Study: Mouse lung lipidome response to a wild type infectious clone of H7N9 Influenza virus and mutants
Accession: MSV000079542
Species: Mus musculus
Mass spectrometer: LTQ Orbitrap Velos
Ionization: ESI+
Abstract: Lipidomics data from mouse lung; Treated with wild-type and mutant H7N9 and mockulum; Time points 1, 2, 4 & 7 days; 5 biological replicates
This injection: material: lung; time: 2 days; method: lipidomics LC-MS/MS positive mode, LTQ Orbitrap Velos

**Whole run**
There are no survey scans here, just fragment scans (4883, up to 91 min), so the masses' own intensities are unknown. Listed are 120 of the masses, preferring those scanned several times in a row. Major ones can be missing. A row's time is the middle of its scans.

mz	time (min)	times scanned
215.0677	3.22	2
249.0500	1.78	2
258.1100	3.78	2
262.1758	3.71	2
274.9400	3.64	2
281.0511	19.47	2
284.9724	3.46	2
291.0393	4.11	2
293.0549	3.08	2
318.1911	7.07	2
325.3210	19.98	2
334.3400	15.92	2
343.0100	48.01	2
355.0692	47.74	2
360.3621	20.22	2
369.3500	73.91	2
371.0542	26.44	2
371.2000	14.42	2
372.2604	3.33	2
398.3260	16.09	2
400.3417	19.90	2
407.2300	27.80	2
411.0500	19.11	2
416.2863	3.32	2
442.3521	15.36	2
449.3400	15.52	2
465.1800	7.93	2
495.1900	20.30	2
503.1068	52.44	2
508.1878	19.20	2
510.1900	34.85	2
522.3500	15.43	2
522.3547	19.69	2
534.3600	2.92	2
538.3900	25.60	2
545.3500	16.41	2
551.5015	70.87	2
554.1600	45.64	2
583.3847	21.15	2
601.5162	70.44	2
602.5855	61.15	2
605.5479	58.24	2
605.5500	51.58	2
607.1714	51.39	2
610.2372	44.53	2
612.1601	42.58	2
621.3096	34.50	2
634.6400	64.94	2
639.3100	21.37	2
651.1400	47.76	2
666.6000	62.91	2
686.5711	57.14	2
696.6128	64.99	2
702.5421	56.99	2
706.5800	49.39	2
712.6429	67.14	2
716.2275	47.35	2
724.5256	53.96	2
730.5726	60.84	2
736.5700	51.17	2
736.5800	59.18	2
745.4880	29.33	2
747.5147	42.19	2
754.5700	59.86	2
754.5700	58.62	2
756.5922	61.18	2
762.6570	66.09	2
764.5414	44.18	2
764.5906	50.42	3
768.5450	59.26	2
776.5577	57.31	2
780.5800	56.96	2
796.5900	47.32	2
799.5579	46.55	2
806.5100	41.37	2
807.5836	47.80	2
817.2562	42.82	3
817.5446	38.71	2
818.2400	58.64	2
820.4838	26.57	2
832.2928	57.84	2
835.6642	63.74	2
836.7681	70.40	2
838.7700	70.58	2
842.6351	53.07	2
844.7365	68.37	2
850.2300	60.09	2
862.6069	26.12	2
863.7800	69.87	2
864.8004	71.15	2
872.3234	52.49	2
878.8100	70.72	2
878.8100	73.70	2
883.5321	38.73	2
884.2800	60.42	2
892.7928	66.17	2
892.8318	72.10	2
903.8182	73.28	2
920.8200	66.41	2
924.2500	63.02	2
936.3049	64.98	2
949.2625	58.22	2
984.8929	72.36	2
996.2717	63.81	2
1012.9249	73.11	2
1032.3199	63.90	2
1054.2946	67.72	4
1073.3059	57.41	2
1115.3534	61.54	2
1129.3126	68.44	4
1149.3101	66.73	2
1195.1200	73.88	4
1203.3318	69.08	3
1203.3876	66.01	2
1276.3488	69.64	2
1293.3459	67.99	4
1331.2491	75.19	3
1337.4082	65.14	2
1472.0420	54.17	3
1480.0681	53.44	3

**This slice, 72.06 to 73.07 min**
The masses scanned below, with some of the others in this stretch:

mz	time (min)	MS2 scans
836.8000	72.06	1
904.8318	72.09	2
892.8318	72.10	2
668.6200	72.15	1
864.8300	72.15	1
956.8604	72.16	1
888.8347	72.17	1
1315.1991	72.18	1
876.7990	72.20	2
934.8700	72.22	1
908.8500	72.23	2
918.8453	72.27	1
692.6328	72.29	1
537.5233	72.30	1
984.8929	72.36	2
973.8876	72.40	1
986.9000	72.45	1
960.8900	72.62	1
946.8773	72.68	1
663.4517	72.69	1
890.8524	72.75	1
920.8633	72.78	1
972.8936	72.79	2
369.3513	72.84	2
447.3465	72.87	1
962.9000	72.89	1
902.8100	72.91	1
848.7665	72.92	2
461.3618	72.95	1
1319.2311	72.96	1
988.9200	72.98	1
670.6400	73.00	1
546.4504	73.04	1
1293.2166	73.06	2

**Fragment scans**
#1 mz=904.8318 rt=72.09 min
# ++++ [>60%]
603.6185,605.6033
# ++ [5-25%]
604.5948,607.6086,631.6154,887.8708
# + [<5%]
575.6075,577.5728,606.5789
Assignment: Ion formula probably C57H110NO6+.

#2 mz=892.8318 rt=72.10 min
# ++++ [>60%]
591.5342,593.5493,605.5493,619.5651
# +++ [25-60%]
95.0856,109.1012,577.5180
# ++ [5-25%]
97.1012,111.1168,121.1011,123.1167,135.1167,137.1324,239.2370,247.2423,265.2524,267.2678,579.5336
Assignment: Lipid: TG 53:1 (C56H106O6, [M+NH4]+).
Peaks: 619.5651 C40H75O4+; 605.5493 C39H73O4+; 593.5493 C38H73O4+; 591.5342 C38H71O4+; 579.5336 C37H71O4+; 577.5180 C37H69O4+; 267.2678 C18H35O+; 265.2524 C18H33O+; 247.2423 C18H31+; 239.2370 C16H31O+; 137.1324 C10H17+; 135.1167 C10H15+; 123.1167 C9H15+; 121.1011 C9H13+; 111.1168 C8H15+; 109.1012 C8H13+; 97.1012 C7H13+; 95.0856 C7H11+

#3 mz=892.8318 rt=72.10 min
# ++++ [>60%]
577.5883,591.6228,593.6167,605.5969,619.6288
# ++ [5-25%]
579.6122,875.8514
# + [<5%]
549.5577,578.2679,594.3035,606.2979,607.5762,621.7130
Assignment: Composition C56H110NO6+; not identified further. This scan alone may not settle the call.

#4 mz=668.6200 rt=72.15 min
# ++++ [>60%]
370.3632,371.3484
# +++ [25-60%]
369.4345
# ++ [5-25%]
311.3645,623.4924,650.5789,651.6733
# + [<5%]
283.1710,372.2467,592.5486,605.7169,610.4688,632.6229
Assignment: Ion formula probably C41H82NO5+. This scan alone may not settle the call.

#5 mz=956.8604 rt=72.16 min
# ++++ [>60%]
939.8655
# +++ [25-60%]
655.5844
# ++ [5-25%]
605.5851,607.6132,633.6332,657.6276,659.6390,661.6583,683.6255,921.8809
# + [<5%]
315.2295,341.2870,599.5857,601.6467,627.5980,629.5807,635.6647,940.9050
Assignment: Ion formula probably C61H114NO6+. This scan alone may not settle the call.
Peaks: 939.8655 C61H113NO5+•; 655.5844 C40H79O6+; 633.6332 C46H81+; 605.5851 C40H77O3+

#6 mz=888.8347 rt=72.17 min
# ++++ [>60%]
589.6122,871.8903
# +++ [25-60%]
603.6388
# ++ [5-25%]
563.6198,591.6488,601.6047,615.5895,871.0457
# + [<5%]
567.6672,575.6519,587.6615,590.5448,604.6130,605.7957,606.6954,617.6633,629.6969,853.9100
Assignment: Ion formula probably C57H110NO5+. This scan alone may not settle the call.

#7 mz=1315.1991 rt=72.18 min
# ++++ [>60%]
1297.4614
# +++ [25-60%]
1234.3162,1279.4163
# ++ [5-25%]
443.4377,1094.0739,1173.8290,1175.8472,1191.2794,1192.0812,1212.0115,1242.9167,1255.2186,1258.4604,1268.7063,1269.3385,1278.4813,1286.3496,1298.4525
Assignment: Ion formula probably C90H156NO4+. This ion alone may not settle the call.

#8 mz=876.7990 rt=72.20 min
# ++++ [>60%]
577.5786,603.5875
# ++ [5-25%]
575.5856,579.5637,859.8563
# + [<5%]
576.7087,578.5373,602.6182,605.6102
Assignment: Ion formula probably C55H106NO6+. This scan alone may not settle the call.

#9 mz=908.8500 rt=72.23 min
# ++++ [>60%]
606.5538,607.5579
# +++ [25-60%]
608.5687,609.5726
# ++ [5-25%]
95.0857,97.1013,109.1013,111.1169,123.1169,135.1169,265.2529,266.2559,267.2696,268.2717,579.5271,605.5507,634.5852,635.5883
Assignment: Ion formula probably C57H112NO6+. What was isolated is the M+2 isotope of that ion.

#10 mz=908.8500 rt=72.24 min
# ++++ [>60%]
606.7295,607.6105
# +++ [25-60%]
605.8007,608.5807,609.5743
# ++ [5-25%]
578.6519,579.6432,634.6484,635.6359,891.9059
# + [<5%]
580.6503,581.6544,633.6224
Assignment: Ion formula probably C57H112NO6+. What was isolated is the M+2 isotope of that ion.

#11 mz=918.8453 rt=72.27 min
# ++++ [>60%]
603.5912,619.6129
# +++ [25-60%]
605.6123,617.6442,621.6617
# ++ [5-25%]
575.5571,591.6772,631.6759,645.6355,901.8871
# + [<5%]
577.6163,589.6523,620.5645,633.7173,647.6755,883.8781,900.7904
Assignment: Ion formula probably C58H112NO6+.

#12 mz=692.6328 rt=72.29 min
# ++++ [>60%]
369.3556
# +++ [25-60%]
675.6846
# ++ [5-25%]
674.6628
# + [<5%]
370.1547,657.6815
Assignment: Ion formula probably C47H82NO2+. Much of the strong signal is not assigned to this ion.

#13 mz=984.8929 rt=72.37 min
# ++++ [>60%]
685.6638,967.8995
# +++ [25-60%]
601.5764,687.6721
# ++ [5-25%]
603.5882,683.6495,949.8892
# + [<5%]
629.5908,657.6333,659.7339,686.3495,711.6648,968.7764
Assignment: Ion formula probably C63H118NO6+.

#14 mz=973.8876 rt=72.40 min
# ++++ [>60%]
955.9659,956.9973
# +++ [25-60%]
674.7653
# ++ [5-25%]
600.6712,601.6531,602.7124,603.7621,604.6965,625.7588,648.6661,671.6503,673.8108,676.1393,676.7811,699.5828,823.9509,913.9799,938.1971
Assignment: Ion formula probably C61H117N2O6+. This ion alone may not settle the call. Much of the strong signal is not assigned to this ion.

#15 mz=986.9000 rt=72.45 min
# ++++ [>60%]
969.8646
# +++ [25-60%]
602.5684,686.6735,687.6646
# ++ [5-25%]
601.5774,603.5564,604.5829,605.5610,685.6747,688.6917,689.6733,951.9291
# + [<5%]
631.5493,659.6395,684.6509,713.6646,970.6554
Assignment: Ion formula probably C63H118NO6+. What was isolated is the M+2 isotope of that ion.

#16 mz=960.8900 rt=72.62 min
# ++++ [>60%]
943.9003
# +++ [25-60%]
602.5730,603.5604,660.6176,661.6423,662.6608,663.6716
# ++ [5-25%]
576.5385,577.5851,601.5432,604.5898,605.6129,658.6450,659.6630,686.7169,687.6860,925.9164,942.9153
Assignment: Ion formula probably C61H118NO6+. This scan alone may not settle the call.

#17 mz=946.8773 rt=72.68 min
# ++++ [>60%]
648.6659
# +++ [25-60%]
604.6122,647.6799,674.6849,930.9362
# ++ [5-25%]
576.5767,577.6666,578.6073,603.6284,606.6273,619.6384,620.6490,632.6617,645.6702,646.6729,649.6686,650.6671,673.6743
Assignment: Composition C60H116NO6+; not identified further.

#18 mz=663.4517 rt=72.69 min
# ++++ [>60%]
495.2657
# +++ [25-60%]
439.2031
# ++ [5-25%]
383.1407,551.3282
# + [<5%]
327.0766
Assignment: Likely Tris(2,4-di-tert-butylphenyl)phosphate, CC(C)(C)c1ccc(OP(=O)(Oc2ccc(C(C)(C)C)cc2C(C)(C)C)Oc2ccc(C(C)(C)C)cc2C(C)(C)C)c(C(C)(C)C)c1 or a close isomer (C42H63O4P, [M+H]+). Class: Organic phosphoric acids and derivatives.
Peaks: 551.3282 C34H48O4P+; 495.2657 C30H40O4P+; 439.2031 C26H32O4P+; 383.1407 C22H24O4P+
Candidates for C42H63O4P [M+H]+, with the chance of each: Tris(2,4-di-tert-butylphenyl)phosphate, CC(C)(C)c1ccc(OP(=O)(Oc2ccc(C(C)(C)C)cc2C(C)(C)C)Oc2ccc(C(C)(C)C)cc2C(C)(C)C)c(C(C)(C)C)c1, p=0.43; tris(3,5-ditert-butylphenyl) phosphate, CC(C)(C)c1cc(OP(=O)(Oc2cc(C(C)(C)C)cc(C(C)(C)C)c2)Oc2cc(C(C)(C)C)cc(C(C)(C)C)c2)cc(C(C)(C)C)c1, p=0.03; none of these, p=0.54

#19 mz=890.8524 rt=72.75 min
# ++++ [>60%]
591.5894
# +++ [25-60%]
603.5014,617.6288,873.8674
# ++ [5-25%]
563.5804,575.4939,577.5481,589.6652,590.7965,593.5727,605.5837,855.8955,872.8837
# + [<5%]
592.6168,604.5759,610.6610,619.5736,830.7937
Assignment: Ion formula probably C57H112NO5+. This scan alone may not settle the call.

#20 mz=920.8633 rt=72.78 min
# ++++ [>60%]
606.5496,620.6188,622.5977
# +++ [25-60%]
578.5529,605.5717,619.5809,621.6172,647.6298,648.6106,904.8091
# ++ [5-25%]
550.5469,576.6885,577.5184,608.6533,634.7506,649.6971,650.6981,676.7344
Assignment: Composition C58H114NO6+; not identified further.

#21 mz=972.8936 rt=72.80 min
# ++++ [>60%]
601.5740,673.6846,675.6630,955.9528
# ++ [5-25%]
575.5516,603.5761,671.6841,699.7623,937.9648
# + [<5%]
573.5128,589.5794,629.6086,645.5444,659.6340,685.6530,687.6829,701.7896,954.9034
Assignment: Ion formula probably C62H118NO6+.
Peaks: 701.7896 C50H101+; 675.6630 C45H87O3+; 673.6846 C46H89O2+; 659.6340 C44H83O3+; 629.6086 C39H81O5+; 601.5740 C37H77O5+

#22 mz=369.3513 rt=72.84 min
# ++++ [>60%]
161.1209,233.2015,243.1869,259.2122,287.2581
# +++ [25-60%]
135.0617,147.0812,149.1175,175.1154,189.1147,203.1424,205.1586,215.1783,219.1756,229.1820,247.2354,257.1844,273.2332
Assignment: Composition C27H45+; not identified further. This scan alone may not settle the call. Much of the strong signal is not assigned to this ion.

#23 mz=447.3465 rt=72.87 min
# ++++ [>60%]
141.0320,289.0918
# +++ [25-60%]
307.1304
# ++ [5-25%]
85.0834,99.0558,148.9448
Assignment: Ion formula probably C28H47O4+. This scan alone may not settle the call. Much of the strong signal is not assigned to this ion.

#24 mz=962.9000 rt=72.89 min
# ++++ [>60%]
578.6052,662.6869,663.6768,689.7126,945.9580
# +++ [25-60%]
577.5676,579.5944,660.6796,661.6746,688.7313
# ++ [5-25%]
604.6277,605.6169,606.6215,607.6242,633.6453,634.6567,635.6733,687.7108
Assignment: Ion formula probably C61H118NO6+. What was isolated is the M+2 isotope of that ion.

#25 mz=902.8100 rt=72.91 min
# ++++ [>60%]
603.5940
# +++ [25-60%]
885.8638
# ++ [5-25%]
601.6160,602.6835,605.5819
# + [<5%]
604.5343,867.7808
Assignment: Ion formula probably C57H108NO6+.

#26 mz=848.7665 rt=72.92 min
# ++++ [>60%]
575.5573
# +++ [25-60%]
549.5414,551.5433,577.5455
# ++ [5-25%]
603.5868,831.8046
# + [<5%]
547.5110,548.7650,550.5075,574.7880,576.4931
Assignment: Composition C53H102NO6+; not identified further. This scan alone may not settle the call.

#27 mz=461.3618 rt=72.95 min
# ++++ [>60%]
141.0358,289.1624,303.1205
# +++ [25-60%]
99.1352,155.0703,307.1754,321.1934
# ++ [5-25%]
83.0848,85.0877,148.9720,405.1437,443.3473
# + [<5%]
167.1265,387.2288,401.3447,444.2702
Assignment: Fragments with one fitting formula: 155.0703 C8H11O3+, 83.0848 C6H11+.

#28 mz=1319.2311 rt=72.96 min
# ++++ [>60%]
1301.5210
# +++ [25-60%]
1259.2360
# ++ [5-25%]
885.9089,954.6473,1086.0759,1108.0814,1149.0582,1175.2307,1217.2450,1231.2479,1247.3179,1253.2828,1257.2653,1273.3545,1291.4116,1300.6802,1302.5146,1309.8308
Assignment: Ion formula probably C90H160NO4+. This ion alone may not settle the call.

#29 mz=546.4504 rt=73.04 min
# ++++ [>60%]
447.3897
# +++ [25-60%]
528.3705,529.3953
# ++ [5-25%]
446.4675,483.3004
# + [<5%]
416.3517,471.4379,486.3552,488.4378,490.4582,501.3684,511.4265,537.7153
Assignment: Ion formula probably C34H60NO4+. This scan alone may not settle the call.

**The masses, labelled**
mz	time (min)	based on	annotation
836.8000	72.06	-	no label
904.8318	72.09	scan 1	tentatively C57H110NO6+
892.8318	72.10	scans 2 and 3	TG 53:1, C56H106O6 [M+NH4]+
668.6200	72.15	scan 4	tentatively C41H82NO5+
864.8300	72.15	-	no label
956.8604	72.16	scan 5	tentatively C61H114NO6+
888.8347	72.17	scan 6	tentatively C57H110NO5+
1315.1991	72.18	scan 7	tentatively C90H156NO4+
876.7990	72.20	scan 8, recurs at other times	tentatively C55H106NO6+ (perhaps background, or a peak's tail)
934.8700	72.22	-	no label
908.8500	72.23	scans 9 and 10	perhaps an isotope peak of C57H112NO6+
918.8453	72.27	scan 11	tentatively C58H112NO6+
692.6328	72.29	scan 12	tentatively C47H82NO2+ (the spectrum may be mixed)
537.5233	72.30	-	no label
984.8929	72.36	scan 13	tentatively C63H118NO6+
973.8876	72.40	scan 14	tentatively C61H117N2O6+ (the spectrum may be mixed)
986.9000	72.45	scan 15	perhaps an isotope peak of C63H118NO6+
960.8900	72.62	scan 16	tentatively C61H118NO6+
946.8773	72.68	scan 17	probably C60H116NO6+
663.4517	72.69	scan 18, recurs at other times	likely Tris(2,4-di-tert-butylphenyl)phosphate or an isomer, C42H63O4P [M+H]+, usually a lab contaminant (perhaps background, or a peak's tail)
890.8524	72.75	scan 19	tentatively C57H112NO5+
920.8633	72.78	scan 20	probably C58H114NO6+
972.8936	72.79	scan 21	tentatively C62H118NO6+
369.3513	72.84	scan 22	probably C27H45+ (the spectrum may be mixed)
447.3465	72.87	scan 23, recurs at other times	tentatively C28H47O4+ (the spectrum may be mixed) (perhaps background, or a peak's tail)
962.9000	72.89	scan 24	perhaps an isotope peak of C61H118NO6+
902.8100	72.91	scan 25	tentatively C57H108NO6+
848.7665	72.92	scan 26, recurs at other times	probably C53H102NO6+ (perhaps background, or a peak's tail)
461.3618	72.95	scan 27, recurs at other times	no label (perhaps background, or a peak's tail)
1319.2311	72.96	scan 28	tentatively C90H160NO4+
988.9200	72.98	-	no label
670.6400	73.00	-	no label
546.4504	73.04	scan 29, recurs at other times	tentatively C34H60NO4+ (perhaps background, or a peak's tail)
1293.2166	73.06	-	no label